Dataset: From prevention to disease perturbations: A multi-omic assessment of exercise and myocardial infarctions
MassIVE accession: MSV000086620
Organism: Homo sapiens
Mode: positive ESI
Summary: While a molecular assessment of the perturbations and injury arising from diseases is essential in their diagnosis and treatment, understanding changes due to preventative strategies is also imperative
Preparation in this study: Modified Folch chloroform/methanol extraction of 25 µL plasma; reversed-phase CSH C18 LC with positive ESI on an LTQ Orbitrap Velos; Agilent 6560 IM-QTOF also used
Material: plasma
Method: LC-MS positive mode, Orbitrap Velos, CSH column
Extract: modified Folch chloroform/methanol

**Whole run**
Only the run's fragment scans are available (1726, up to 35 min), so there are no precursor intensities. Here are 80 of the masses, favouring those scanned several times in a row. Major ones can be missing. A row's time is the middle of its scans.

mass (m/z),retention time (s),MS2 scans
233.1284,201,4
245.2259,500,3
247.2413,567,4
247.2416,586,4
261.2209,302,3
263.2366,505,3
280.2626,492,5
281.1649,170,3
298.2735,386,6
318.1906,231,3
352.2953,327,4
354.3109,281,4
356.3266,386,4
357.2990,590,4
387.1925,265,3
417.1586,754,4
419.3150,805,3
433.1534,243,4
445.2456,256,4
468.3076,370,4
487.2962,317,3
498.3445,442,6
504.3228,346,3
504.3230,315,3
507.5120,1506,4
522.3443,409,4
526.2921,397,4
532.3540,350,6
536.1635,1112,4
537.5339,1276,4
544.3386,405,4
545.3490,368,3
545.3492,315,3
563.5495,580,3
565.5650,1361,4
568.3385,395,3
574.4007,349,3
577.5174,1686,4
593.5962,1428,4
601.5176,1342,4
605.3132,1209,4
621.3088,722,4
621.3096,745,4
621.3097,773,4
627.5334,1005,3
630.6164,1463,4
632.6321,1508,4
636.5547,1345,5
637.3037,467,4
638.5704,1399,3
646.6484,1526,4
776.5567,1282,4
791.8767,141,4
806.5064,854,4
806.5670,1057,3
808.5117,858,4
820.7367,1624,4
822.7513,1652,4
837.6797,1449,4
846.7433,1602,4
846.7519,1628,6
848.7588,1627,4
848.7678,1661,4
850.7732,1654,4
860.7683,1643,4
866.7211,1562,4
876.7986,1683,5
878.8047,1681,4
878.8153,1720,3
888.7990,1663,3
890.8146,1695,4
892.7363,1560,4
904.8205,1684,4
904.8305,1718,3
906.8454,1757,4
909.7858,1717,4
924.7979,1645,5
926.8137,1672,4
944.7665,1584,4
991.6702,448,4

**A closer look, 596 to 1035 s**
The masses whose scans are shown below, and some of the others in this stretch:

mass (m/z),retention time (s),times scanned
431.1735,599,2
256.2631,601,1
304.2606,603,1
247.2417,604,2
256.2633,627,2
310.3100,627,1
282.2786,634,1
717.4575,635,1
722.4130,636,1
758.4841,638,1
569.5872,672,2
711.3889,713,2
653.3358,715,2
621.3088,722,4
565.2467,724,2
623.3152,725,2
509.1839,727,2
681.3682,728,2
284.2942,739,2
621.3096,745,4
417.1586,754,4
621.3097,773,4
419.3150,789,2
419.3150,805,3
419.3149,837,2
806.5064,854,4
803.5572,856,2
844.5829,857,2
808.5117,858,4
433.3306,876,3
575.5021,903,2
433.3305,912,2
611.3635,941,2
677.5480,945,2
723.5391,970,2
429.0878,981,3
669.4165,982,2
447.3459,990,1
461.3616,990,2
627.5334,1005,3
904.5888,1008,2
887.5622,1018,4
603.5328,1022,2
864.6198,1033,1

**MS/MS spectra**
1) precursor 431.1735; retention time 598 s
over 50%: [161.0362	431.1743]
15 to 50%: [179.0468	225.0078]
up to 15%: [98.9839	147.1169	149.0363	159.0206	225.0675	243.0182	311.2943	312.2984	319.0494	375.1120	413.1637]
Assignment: Ion formula probably C20H33O6P2+. (p = 0.52).
Candidates for C20H32O6P2 [M+H]+, with the chance of each: COP1OCC2(CO1)COP(Oc1ccc(C(C)(C)C)cc1C(C)(C)C)OC2 (in silico) (18%); not listed (82%)
Peaks: 147.1169 C11H15+; 161.0362 C6H10O3P+; 225.0078 C6H11O5P2+; 243.0182 C6H13O6P2+ (loss of C14H20); 319.0494 C12H17O6P2+ (loss of C8H16); 375.1120 C16H25O6P2+ (loss of C4H8); 431.1743 C20H33O6P2+ precursor

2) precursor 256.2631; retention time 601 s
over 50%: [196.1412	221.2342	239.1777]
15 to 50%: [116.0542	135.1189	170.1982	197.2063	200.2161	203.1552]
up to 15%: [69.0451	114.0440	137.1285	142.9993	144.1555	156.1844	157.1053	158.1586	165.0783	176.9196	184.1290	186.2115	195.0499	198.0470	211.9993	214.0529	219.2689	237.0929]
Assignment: Ion formula probably C16H34NO+.

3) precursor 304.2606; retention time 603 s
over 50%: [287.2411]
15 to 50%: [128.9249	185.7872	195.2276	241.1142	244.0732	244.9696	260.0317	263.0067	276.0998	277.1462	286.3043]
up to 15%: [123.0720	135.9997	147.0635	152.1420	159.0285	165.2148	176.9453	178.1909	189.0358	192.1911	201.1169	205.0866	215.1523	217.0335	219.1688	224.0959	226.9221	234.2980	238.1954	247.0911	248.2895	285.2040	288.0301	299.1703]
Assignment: Ion formula C18H35NNaO+; adduct and structure open. Another ion of the same compound would help confirm this.

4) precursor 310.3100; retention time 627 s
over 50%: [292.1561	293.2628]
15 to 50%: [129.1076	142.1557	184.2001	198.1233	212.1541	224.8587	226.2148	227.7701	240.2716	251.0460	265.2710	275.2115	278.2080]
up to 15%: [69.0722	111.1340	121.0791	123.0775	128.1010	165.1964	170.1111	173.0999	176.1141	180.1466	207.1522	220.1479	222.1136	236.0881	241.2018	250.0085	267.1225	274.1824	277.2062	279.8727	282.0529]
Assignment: Ion formula probably C20H40NO+. Much of the strong signal is not assigned to this ion.

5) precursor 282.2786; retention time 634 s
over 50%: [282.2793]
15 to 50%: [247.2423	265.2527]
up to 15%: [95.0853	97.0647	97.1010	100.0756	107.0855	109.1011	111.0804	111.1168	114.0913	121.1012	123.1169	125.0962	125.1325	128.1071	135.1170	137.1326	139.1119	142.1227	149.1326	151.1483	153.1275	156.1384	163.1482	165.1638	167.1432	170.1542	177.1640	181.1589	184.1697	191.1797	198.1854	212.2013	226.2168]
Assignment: Tentatively the lipid FA 18:1 amide (C18H35NO, [M+H]+). (p = 0.61).
Peaks: 95.0853 C7H11+ (loss of C11H25NO); 97.0647 C6H9O+ (loss of C12H27N); 97.1010 C7H13+ (loss of C11H23NO); 100.0756 C5H10NO+ (loss of C13H26); 107.0855 C8H11+; 109.1011 C8H13+ (loss of C10H23NO); 111.0804 C7H11O+ (loss of C11H25N); 111.1168 C8H15+ (loss of C10H21NO); 114.0913 C6H12NO+ (loss of C12H24); 121.1012 C9H13+; 123.1169 C9H15+ (loss of C9H21NO); 125.0962 C8H13O+ (loss of C10H23N); 125.1325 C9H17+ (loss of C9H19NO); 128.1071 C7H14NO+ (loss of C11H22); 135.1170 C10H15+; 137.1326 C10H17+ (loss of C8H19NO); 139.1119 C9H15O+ (loss of C9H21N); 142.1227 C8H16NO+ (loss of C10H20); 149.1326 C11H17+; 151.1483 C11H19+ (loss of C7H17NO); 153.1275 C10H17O+ (loss of C8H19N); 156.1384 C9H18NO+ (loss of C9H18); 165.1638 C12H21+ (loss of C6H15NO); 167.1432 C11H19O+ (loss of C7H17N); 170.1542 C10H20NO+ (loss of C8H16); 181.1589 C12H21O+ (loss of C6H15N); 184.1697 C11H22NO+ (loss of C7H14); 198.1854 C12H24NO+ (loss of C6H12); 212.2013 C13H26NO+ (loss of C5H10); 226.2168 C14H28NO+ (loss of C4H8); 247.2423 C18H31+ (loss of H2O + NH3); 265.2527 C18H33O+ (loss of NH3); 282.2793 C18H36NO+ precursor

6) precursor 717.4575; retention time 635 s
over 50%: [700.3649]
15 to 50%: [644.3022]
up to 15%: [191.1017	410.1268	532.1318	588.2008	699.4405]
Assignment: Ion formula probably C42H61N4O6+. A better scan would help confirm this. Much of the strong signal is not assigned to this ion.

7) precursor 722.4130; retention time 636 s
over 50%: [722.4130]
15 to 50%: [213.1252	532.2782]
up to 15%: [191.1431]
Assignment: [M+Na]+ of C42H57N3O6; best candidate, uncertain: Antioxidant TH-1790, Cc1cc(C(C)(C)C)c(O)c(C)c1Cn1c(=O)n(Cc2c(C)cc(C(C)(C)C)c(O)c2C)c(=O)n(Cc2c(C)cc(C(C)(C)C)c(O)c2C)c1=O. (p = 0.57). Likely class: Benzene and substituted derivatives.
Candidates for C42H57N3O6 [M+Na]+, with the chance of each: Antioxidant TH-1790, Cc1cc(C(C)(C)C)c(O)c(C)c1Cn1c(=O)n(Cc2c(C)cc(C(C)(C)C)c(O)c2C)c(=O)n(Cc2c(C)cc(C(C)(C)C)c(O)c2C)c1=O (57%); CCc1cc(Cn2c(=O)n(Cc3cc(CC)c(O)c(C(C)(C)C)c3)c(=O)n(Cc3cc(CC)c(O)c(C(C)(C)C)c3)c2=O)cc(C(C)(C)C)c1O (4%); CC(C)c1cc(Cn2c(=O)n(Cc3cc(C(C)C)c(O)c(C(C)C)c3)c(=O)n(Cc3cc(C(C)C)c(O)c(C(C)C)c3)c2=O)cc(C(C)C)c1O (4%); not listed (35%)
Peaks: 213.1252 C13H18NaO+; 722.4130 C42H57N3NaO6+ precursor

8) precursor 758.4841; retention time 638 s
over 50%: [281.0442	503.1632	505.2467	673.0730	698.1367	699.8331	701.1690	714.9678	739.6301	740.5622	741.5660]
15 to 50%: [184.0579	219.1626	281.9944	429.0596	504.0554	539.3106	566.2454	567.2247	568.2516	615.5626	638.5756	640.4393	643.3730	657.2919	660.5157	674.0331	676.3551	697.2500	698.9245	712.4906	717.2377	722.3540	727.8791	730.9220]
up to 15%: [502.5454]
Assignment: Ion formula probably C44H64N5O6+. Another ion of the same compound would help confirm this. Much of the strong signal is not assigned to this ion.

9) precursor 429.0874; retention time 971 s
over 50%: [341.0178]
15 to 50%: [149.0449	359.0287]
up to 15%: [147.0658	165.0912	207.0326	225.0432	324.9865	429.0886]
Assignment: Likely siloxane background ion. (p = 0.95)

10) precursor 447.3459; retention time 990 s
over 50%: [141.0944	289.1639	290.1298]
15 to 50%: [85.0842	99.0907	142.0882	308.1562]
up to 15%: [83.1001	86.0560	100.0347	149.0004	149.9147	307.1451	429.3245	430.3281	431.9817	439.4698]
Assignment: Ion formula probably C28H47O4+. A better scan would help confirm this. Much of the strong signal is not assigned to this ion.

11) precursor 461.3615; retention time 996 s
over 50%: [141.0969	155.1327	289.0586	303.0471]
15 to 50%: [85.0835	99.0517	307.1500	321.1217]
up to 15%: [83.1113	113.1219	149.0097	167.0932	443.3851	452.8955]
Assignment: Ion formula C29H49O4+; adduct and structure open. A better scan would help confirm this. Much of the strong signal is not assigned to this ion.

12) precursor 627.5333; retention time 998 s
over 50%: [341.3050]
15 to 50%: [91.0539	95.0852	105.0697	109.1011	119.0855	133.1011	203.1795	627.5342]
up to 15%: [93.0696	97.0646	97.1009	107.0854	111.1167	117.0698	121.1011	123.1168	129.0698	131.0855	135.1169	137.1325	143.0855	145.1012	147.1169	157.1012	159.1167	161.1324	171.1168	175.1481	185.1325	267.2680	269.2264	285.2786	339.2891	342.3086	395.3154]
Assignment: Ion formula probably C41H71O4+.
Peaks: 91.0539 C7H7+; 93.0696 C7H9+; 95.0852 C7H11+; 97.1009 C7H13+; 105.0697 C8H9+; 107.0854 C8H11+; 109.1011 C8H13+; 111.1167 C8H15+; 117.0698 C9H9+; 119.0855 C9H11+; 121.1011 C9H13+; 123.1168 C9H15+; 131.0855 C10H11+; 133.1011 C10H13+; 135.1169 C10H15+; 137.1325 C10H17+; 145.1012 C11H13+; 147.1169 C11H15+; 157.1012 C12H13+; 161.1324 C12H17+; 171.1168 C13H15+; 175.1481 C13H19+; 185.1325 C14H17+; 203.1795 C15H23+; 267.2680 C18H35O+; 269.2264 C20H29+; 341.3050 C21H41O3+; 395.3154 C24H43O4+; 627.5342 C41H71O4+ precursor

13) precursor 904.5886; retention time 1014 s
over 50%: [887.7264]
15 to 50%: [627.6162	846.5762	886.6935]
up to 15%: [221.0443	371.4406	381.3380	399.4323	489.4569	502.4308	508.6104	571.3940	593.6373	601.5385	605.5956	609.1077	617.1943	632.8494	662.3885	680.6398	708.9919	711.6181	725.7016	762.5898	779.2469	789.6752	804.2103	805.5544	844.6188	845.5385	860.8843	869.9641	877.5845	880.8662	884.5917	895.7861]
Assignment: Ion formula probably C47H87NO13P+. Much of the strong signal is not assigned to this ion.

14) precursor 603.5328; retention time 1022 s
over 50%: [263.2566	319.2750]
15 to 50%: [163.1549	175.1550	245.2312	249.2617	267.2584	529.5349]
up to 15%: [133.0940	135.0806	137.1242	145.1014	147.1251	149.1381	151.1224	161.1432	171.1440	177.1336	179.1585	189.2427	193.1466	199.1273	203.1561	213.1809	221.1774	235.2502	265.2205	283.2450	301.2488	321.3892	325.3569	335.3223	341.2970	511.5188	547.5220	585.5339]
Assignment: Ion formula probably C39H71O4+.

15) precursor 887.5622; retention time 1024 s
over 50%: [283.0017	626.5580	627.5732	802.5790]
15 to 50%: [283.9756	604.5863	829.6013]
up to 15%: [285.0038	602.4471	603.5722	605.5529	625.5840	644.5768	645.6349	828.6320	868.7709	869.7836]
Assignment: Ion formula probably C47H84O13P+. A better scan would help confirm this.

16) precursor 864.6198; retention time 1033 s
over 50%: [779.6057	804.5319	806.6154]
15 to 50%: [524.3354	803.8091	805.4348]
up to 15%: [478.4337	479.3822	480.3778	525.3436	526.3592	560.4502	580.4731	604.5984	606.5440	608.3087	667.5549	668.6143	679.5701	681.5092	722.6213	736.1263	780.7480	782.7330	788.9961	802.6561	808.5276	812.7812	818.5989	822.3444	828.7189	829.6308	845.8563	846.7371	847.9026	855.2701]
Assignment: Ion formula probably C46H90NO11S+. A better scan would help confirm this. (p = 0.74).
Peaks: 525.3436 C26H53O8S+; 526.3592 C25H52NO10+; 806.6154 C44H88NO9S+ (loss of C2H2O2)

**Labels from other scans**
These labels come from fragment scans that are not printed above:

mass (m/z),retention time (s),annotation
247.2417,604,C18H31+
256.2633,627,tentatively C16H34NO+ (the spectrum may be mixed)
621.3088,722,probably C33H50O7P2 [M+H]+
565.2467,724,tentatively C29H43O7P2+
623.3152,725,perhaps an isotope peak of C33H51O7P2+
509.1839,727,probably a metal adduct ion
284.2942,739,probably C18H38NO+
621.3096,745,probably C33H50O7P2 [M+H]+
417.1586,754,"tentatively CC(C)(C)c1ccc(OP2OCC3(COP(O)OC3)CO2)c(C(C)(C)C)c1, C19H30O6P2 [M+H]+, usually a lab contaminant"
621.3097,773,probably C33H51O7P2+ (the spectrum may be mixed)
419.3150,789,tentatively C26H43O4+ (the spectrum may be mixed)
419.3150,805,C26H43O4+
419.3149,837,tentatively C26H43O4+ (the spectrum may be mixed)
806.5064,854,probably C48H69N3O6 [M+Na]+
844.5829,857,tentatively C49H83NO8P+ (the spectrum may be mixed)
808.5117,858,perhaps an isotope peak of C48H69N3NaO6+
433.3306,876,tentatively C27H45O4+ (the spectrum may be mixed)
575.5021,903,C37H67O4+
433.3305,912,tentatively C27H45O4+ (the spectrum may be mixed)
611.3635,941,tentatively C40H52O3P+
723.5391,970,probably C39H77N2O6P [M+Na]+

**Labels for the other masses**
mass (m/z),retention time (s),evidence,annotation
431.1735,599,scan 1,tentatively C20H33O6P2+
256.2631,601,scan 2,tentatively C16H34NO+
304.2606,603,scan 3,probably C18H35NNaO+
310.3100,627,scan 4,tentatively C20H40NO+ (the spectrum may be mixed)
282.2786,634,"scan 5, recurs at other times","tentatively FA 18:1 amide, C18H35NO [M+H]+, usually a lab contaminant (perhaps background, or a peak's tail)"
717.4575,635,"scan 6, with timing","probably [M+NH4]+ of the molecule that gives 722.4130 (tentatively Antioxidant TH-1790), usually a lab contaminant"
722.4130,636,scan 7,"tentatively Antioxidant TH-1790, C42H57N3O6 [M+Na]+, usually a lab contaminant"
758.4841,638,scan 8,tentatively C44H64N5O6+ (the spectrum may be mixed)
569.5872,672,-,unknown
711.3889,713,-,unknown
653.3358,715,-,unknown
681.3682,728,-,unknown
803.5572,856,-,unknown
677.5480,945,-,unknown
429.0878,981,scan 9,probably a siloxane background ion
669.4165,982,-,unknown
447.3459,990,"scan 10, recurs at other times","tentatively C28H47O4+ (the spectrum may be mixed) (perhaps background, or a peak's tail)"
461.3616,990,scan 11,probably C29H49O4+ (the spectrum may be mixed)
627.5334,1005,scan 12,tentatively C41H71O4+
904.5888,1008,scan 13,tentatively C47H87NO13P+ (the spectrum may be mixed)
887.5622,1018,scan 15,tentatively C47H84O13P+
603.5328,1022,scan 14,tentatively C39H71O4+
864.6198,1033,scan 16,tentatively C46H90NO11S+

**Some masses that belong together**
- At 636 s, 2 masses probably come from one molecule, tentatively Antioxidant TH-1790 (C42H57N3O6), usually a lab contaminant: 722.4130 [M+Na]+ and 717.4575 [M+NH4]+.